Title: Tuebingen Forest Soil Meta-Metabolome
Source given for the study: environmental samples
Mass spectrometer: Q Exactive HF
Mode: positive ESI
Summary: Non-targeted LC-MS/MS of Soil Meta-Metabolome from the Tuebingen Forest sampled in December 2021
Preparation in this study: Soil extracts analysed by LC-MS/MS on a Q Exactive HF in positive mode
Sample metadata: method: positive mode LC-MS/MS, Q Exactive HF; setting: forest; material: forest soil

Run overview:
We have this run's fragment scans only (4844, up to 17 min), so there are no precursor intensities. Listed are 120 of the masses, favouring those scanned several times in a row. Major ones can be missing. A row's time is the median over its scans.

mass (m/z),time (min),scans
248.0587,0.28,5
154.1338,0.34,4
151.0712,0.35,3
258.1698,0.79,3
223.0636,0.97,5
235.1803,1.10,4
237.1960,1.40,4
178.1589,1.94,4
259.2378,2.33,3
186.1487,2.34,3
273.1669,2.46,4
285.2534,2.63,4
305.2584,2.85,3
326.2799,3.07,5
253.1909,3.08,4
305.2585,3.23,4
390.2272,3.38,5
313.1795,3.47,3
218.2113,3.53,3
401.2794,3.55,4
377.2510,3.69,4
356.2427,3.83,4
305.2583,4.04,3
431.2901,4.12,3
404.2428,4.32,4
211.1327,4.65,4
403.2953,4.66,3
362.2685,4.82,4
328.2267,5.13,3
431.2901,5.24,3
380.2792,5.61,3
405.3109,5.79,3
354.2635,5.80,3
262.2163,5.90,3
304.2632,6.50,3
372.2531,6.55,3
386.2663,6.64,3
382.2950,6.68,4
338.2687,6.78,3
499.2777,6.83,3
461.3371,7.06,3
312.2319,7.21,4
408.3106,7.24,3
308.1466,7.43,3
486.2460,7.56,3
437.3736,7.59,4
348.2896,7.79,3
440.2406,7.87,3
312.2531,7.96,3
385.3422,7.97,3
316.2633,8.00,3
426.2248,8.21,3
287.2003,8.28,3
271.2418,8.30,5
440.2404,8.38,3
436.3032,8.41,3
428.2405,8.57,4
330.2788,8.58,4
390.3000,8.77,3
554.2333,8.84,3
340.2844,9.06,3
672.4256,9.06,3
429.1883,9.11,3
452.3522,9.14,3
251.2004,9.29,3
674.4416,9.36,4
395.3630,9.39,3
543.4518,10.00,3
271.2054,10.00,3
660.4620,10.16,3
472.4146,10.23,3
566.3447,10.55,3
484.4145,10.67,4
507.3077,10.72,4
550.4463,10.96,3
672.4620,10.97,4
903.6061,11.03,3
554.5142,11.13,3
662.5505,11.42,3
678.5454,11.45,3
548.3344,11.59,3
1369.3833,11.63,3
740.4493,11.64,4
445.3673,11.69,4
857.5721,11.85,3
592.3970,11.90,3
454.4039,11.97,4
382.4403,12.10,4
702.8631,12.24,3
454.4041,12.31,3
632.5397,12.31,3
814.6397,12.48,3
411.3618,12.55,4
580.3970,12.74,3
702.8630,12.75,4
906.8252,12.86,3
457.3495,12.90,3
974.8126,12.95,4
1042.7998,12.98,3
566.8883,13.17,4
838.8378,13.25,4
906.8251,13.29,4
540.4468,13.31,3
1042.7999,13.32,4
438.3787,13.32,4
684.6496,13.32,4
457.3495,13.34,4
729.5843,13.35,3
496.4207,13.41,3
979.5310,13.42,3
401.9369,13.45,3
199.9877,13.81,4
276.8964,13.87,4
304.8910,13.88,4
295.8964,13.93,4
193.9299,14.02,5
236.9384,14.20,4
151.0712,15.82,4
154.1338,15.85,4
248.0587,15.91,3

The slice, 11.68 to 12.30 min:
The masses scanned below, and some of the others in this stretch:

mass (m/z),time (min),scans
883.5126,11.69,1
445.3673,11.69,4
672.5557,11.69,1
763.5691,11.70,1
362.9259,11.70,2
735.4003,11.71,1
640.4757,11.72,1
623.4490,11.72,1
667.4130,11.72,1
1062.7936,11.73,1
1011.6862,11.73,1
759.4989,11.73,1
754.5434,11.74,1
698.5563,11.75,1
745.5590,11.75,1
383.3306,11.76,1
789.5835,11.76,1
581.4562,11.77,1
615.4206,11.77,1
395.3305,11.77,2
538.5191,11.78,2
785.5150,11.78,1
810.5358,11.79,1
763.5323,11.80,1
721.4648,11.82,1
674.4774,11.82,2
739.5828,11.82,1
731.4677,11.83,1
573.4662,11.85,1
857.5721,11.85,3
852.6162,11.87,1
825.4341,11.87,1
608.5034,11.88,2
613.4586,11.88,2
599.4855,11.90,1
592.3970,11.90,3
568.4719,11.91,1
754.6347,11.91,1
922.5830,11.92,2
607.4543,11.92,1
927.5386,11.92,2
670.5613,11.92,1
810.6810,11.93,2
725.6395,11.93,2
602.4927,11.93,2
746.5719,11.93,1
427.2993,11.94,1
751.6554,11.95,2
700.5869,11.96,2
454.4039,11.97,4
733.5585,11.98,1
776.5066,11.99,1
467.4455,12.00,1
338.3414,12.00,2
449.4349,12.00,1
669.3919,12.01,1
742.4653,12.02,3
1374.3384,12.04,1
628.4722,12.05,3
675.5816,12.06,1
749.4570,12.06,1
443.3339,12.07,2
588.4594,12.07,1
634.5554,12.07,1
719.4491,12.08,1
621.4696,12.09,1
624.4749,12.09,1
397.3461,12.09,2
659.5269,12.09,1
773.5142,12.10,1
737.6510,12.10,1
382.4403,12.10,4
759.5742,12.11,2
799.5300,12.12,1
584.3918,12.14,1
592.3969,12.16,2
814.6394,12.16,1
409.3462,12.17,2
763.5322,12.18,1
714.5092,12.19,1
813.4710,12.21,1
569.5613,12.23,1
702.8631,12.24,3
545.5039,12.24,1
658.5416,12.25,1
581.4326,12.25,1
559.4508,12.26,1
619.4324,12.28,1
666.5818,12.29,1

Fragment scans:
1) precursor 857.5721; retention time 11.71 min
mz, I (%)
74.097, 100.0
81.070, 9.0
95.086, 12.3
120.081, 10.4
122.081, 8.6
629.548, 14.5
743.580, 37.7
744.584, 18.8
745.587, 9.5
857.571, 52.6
By mass alone: 122.081 C4H12NO3+, 120.081 C8H10N+, 95.086 C7H11+.

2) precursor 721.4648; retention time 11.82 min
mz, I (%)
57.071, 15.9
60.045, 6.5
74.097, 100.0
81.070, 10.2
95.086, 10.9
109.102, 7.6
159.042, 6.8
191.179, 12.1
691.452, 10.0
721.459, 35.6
By mass alone: 109.102 C8H13+, 95.086 C7H11+.

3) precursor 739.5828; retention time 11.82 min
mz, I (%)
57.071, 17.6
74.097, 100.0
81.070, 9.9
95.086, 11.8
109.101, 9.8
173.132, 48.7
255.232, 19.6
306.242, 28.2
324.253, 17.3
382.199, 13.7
By mass alone: 109.101 C8H13+, 95.086 C7H11+, 81.070 C6H9+.

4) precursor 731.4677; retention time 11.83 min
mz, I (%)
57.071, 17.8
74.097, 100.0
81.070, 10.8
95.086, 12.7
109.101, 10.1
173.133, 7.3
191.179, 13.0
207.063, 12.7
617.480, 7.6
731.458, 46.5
By mass alone: 109.101 C8H13+, 81.070 C6H9+.

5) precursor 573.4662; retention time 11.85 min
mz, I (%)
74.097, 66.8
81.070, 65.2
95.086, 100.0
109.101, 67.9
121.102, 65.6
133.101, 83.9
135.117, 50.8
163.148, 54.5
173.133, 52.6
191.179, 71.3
Tentative composition C40H61O2+.
Annotated peaks: 81.070 C6H9+ | 95.086 C7H11+ | 109.101 C8H13+ | 163.148 C12H19+ | 191.179 C14H23+

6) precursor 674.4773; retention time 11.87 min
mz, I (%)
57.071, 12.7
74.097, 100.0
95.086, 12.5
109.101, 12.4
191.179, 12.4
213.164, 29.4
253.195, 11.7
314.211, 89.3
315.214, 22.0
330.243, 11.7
By mass alone: 109.101 C8H13+, 95.086 C7H11+.

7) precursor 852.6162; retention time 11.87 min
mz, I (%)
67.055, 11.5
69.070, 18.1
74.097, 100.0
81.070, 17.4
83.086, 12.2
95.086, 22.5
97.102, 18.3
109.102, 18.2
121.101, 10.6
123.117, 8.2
By mass alone: 109.102 C8H13+, 97.102 C7H13+, 95.086 C7H11+, 81.070 C6H9+.

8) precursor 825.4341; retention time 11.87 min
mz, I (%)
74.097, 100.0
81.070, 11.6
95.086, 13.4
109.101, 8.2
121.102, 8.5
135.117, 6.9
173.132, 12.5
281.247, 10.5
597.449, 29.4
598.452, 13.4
By mass alone: 109.101 C8H13+, 95.086 C7H11+.

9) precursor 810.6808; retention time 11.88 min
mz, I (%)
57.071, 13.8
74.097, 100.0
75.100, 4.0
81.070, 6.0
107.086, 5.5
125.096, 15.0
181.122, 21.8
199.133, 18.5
By mass alone: 125.096 C8H13O+, 107.086 C8H11+.

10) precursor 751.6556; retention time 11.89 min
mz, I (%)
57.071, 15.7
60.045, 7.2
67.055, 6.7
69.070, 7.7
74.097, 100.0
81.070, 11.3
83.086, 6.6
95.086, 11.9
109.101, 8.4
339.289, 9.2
By mass alone: 109.101 C8H13+, 95.086 C7H11+, 83.086 C6H11+.

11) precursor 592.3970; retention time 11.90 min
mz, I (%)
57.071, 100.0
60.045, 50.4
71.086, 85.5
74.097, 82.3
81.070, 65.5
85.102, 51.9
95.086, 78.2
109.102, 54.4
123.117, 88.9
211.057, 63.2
By mass alone: 109.102 C8H13+, 95.086 C7H11+, 85.102 C6H13+, 81.070 C6H9+.

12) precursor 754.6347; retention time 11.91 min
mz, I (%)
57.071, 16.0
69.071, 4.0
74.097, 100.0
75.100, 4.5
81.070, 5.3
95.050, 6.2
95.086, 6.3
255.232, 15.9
By mass alone: 95.086 C7H11+, 95.050 C6H7O+.

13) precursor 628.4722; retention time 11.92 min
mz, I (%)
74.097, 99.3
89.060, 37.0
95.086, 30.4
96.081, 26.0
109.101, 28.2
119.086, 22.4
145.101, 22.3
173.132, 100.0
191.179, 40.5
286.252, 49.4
By mass alone: 119.086 C9H11+, 109.101 C8H13+, 96.081 C6H10N+, 95.086 C7H11+, 89.060 C4H9O2+.

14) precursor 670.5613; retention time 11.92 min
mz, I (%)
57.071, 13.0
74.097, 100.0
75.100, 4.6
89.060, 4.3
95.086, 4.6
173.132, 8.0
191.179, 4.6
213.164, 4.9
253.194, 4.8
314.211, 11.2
Tentative composition C39H76NO7+. This spectrum alone may not be enough to confirm it.
Annotated peaks: 57.071 C4H9+ | 95.086 C7H11+ | 191.179 C14H23+ | 213.164 C16H21+ | 253.194 C19H25+ | 314.211 C20H28NO2+

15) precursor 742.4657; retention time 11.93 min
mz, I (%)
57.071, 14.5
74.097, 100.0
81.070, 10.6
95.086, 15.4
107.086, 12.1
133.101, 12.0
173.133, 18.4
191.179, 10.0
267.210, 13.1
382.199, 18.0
By mass alone: 107.086 C8H11+, 95.086 C7H11+, 81.070 C6H9+.

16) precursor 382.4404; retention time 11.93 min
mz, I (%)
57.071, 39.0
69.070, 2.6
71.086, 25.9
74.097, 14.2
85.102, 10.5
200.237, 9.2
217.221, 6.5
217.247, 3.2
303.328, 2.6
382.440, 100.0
Ion formula C26H56N+; adduct and structure open. Likely class: Organonitrogen compounds.
Annotated peaks: 57.071 C4H9+ | 69.070 C5H9+ | 71.086 C5H11+ | 74.097 C4H12N+ | 85.102 C6H13+ | 200.237 C13H30N+ | 382.440 C26H56N+ precursor

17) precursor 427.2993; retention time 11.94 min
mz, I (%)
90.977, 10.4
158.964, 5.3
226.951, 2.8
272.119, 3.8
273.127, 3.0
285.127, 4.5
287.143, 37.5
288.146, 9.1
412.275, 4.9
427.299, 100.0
Tentative composition C31H39O+.
Annotated peaks: 272.119 C20H16O+• | 273.127 C20H17O+ | 285.127 C21H17O+ | 287.143 C21H19O+ | 412.275 C30H36O+• | 427.299 C31H39O+ precursor

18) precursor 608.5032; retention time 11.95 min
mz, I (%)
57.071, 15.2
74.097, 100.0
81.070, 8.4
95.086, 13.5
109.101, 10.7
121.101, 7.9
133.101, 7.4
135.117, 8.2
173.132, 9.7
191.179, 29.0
Ion formula C40H66NO3+; adduct and structure open.
Annotated peaks: 57.071 C4H9+ | 81.070 C6H9+ | 95.086 C7H11+ | 109.101 C8H13+ | 191.179 C14H23+

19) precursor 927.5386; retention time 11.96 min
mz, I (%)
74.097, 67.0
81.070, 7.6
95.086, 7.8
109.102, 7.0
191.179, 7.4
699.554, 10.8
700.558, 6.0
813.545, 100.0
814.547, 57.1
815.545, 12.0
By mass alone: 109.102 C8H13+, 81.070 C6H9+.

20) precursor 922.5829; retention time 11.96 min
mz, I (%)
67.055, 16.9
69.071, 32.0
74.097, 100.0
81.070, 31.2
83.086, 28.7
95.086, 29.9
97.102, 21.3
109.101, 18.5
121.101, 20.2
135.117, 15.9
By mass alone: 109.101 C8H13+, 97.102 C7H13+, 95.086 C7H11+, 83.086 C6H11+.

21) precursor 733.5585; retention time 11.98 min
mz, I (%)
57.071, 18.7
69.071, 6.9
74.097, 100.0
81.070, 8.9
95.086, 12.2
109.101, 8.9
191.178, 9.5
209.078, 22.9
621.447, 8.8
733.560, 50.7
By mass alone: 109.101 C8H13+, 95.086 C7H11+, 81.070 C6H9+.

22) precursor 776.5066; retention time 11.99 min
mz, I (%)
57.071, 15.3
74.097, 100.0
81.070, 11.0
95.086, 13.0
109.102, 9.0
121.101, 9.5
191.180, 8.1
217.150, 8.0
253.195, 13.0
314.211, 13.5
By mass alone: 109.102 C8H13+, 95.086 C7H11+, 81.070 C6H9+.

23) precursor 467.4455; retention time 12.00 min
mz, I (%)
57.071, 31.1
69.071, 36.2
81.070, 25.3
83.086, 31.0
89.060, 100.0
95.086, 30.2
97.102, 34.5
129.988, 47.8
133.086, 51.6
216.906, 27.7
By mass alone: 97.102 C7H13+, 95.086 C7H11+, 89.060 C4H9O2+.

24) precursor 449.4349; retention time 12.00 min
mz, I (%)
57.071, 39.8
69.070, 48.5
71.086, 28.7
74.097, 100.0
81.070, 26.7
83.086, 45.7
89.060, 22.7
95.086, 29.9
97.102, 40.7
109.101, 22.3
Tentative composition C30H57O2+.
Annotated peaks: 57.071 C4H9+ | 69.070 C5H9+ | 71.086 C5H11+ | 81.070 C6H9+ | 83.086 C6H11+ | 95.086 C7H11+ | 97.102 C7H13+ | 109.101 C8H13+

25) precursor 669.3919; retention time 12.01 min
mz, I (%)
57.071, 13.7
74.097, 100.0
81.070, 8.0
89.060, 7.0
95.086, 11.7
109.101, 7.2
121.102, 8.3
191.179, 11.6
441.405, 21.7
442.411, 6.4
By mass alone: 109.101 C8H13+, 95.086 C7H11+, 89.060 C4H9O2+, 81.070 C6H9+.

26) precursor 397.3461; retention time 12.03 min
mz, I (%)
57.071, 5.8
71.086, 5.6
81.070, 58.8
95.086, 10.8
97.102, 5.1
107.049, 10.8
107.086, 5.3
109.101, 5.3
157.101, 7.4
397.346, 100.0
Likely formula C28H44O ([M+H]+, ion C28H45O+). Likely class: Steroids and steroid derivatives.
Structure candidates for C28H44O [M+H]+, most likely first: 0.10 campesta-3,5-dien-7-one, CC(C)C(C)CCC(C)C1CCC2C3C(=O)C=C4C=CCCC4(C)C3CCC12C | 0.90 not listed
Annotated peaks: 57.071 C4H9+ | 71.086 C5H11+ | 81.070 C6H9+ | 95.086 C7H11+ | 97.102 C7H13+ | 107.049 C7H7O+ | 107.086 C8H11+ | 109.101 C8H13+ | 157.101 C12H13+ | 397.346 C28H45O+ precursor

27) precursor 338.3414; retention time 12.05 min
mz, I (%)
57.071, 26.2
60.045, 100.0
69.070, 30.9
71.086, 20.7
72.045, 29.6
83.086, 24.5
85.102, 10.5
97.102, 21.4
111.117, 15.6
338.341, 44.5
Likely formula C22H43NO ([M+H]+, ion C22H44NO+).
Structure candidates for C22H43NO [M+H]+, most likely first: 0.28 N-[(E,7R,11R)-3,7,11,15-tetramethylhexadec-2-enyl]acetamide, CC(=O)NCC=C(C)CCCC(C)CCCC(C)CCCC(C)C | 0.08 CCCCCCCCC=CCCCCCCCCCCNC(C)=O (in silico) | 0.64 not listed
Annotated peaks: 57.071 C4H9+ | 60.045 C2H6NO+ | 69.070 C5H9+ | 71.086 C5H11+ | 72.045 C3H6NO+ | 83.086 C6H11+ | 85.102 C6H13+ | 97.102 C7H13+ | 111.117 C8H15+ | 338.341 C22H44NO+ precursor

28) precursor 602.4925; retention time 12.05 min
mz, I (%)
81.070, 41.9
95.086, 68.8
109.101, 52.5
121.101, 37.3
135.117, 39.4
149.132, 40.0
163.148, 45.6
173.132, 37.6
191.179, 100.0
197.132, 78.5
Ranked ion formulas (unconfirmed): C41H64NO2+ 0.79. Assuming C41H64NO2+: fragment formulas: 197.132 C15H17+, 191.179 C14H23+, 163.148 C12H19+, 149.132 C11H17+, 109.101 C8H13+, 95.086 C7H11+, 81.070 C6H9+.

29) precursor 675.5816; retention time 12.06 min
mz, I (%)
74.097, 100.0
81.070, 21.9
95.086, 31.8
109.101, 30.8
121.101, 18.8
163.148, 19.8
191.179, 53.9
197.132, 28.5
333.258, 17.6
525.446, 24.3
By mass alone: 163.148 C12H19+, 109.101 C8H13+, 95.086 C7H11+, 81.070 C6H9+.

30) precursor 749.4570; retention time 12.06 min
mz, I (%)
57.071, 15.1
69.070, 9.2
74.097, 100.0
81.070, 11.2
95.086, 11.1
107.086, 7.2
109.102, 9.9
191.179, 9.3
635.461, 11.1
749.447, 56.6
By mass alone: 109.102 C8H13+, 107.086 C8H11+, 95.086 C7H11+.

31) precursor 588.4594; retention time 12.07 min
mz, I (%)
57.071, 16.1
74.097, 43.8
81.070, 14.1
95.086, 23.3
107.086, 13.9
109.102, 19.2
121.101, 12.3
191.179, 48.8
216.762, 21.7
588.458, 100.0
By mass alone: 109.102 C8H13+, 107.086 C8H11+, 95.086 C7H11+, 81.070 C6H9+, 74.097 C4H12N+.

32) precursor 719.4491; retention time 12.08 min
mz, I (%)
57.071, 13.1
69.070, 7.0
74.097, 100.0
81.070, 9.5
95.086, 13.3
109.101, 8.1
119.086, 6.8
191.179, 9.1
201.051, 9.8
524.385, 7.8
By mass alone: 119.086 C9H11+, 109.101 C8H13+, 95.086 C7H11+, 81.070 C6H9+.

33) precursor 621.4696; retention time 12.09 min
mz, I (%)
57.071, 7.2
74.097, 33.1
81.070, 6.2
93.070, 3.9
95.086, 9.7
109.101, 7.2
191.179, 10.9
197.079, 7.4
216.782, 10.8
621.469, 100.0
By mass alone: 109.101 C8H13+, 95.086 C7H11+, 93.070 C7H9+.

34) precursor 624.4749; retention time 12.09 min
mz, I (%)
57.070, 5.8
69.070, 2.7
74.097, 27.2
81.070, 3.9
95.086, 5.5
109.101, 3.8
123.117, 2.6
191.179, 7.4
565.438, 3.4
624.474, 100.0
By mass alone: 109.101 C8H13+, 95.086 C7H11+, 69.070 C5H9+.

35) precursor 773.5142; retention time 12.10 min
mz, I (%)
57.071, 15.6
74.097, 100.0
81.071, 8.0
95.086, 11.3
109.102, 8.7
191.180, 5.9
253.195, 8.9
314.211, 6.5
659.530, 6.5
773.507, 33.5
By mass alone: 109.102 C8H13+, 95.086 C7H11+.

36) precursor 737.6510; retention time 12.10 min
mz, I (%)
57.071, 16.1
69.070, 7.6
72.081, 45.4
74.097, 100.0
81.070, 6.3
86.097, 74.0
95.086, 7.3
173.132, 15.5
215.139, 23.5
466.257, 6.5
By mass alone: 86.097 C5H12N+.

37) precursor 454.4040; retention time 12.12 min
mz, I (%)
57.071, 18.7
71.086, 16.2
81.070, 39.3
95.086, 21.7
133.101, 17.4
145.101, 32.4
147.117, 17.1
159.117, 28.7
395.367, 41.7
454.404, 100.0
Ranked ion formulas (unconfirmed): C31H52NO+ 0.81. The first would be C31H51NO as [M+H]+. Assuming C31H52NO+: assigned ions: 395.367 C29H47+, 95.086 C7H11+, 81.070 C6H9+, 71.086 C5H11+, 57.071 C4H9+.

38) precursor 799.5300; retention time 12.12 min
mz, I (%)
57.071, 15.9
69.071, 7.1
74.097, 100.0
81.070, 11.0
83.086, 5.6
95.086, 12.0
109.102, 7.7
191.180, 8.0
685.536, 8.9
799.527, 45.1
By mass alone: 109.102 C8H13+, 95.086 C7H11+, 83.086 C6H11+.

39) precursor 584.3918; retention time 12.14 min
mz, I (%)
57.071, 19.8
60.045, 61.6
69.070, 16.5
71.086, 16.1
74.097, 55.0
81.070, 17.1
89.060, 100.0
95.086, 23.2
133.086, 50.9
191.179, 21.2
By mass alone: 95.086 C7H11+, 89.060 C4H9O2+, 81.070 C6H9+, 71.086 C5H11+.

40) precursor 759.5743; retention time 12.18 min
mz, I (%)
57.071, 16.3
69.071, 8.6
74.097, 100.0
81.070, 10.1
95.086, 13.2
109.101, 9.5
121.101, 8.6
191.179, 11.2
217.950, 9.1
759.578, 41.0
By mass alone: 109.101 C8H13+, 95.086 C7H11+, 81.070 C6H9+.

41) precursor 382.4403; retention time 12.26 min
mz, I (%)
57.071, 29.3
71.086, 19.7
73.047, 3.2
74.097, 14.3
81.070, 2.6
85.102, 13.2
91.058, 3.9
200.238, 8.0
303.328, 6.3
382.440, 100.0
Ion formula C26H56N+; adduct and structure open. Likely class: Organonitrogen compounds.
Annotated peaks: 57.071 C4H9+ | 71.086 C5H11+ | 74.097 C4H12N+ | 85.102 C6H13+ | 200.238 C13H30N+ | 382.440 C26H56N+ precursor

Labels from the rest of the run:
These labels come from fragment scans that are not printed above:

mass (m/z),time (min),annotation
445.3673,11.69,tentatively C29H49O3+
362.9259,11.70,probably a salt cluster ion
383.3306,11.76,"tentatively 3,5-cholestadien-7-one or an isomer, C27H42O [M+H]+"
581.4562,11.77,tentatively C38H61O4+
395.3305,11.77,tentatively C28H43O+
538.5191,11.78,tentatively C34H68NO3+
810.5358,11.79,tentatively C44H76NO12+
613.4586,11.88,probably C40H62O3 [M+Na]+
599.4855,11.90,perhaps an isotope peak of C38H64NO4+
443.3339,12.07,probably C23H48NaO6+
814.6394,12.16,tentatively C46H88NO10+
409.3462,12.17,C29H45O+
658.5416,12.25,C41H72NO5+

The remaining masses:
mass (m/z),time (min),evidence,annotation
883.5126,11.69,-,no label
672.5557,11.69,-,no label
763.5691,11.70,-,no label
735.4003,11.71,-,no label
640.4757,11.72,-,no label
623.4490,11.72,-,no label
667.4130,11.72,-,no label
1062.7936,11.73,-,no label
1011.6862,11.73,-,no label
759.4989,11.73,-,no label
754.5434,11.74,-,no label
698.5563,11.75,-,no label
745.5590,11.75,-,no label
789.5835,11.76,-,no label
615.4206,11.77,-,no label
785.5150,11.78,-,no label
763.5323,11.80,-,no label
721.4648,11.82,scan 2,no label
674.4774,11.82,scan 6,no label
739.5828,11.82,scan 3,no label
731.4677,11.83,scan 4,no label
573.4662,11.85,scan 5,tentatively C40H61O2+
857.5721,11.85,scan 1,no label
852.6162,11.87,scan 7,no label
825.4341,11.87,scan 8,no label
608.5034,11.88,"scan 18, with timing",probably [M+NH4]+ of the molecule that gives 613.4586 (C40H62O3)
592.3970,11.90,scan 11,no label
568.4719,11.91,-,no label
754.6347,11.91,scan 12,no label
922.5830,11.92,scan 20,no label
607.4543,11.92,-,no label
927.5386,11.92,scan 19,no label
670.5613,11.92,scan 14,tentatively C39H76NO7+
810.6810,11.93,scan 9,no label
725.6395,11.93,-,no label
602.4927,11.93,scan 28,no label
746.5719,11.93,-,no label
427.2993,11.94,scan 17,tentatively C31H39O+
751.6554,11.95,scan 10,no label
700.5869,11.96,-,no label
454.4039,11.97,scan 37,no label
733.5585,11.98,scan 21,no label
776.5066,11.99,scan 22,no label
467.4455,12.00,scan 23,no label
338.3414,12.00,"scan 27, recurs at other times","probably C22H43NO [M+H]+ (perhaps background, or a peak's tail)"
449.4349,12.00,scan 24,tentatively C30H57O2+
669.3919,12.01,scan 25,no label
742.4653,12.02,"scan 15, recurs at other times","no label (perhaps background, or a peak's tail)"
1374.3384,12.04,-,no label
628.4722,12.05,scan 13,no label
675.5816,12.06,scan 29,no label
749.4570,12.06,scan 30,no label
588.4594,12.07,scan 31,no label
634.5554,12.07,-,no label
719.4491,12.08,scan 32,no label
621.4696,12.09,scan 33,no label
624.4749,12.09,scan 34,no label
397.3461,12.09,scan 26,probably C28H44O [M+H]+
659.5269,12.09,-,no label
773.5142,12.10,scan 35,no label
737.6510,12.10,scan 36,no label
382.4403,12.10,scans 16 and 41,C26H56N+
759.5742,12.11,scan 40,no label
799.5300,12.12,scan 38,no label
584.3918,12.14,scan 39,no label
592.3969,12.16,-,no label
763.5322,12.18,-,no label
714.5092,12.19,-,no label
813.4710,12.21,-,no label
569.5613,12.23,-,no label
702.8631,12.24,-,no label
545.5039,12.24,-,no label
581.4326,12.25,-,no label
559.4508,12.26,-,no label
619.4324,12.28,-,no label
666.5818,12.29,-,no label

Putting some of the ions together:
- At 11.88 min, 2 masses probably come from one molecule, C40H62O3: 613.4586 [M+Na]+ and 608.5034 [M+NH4]+.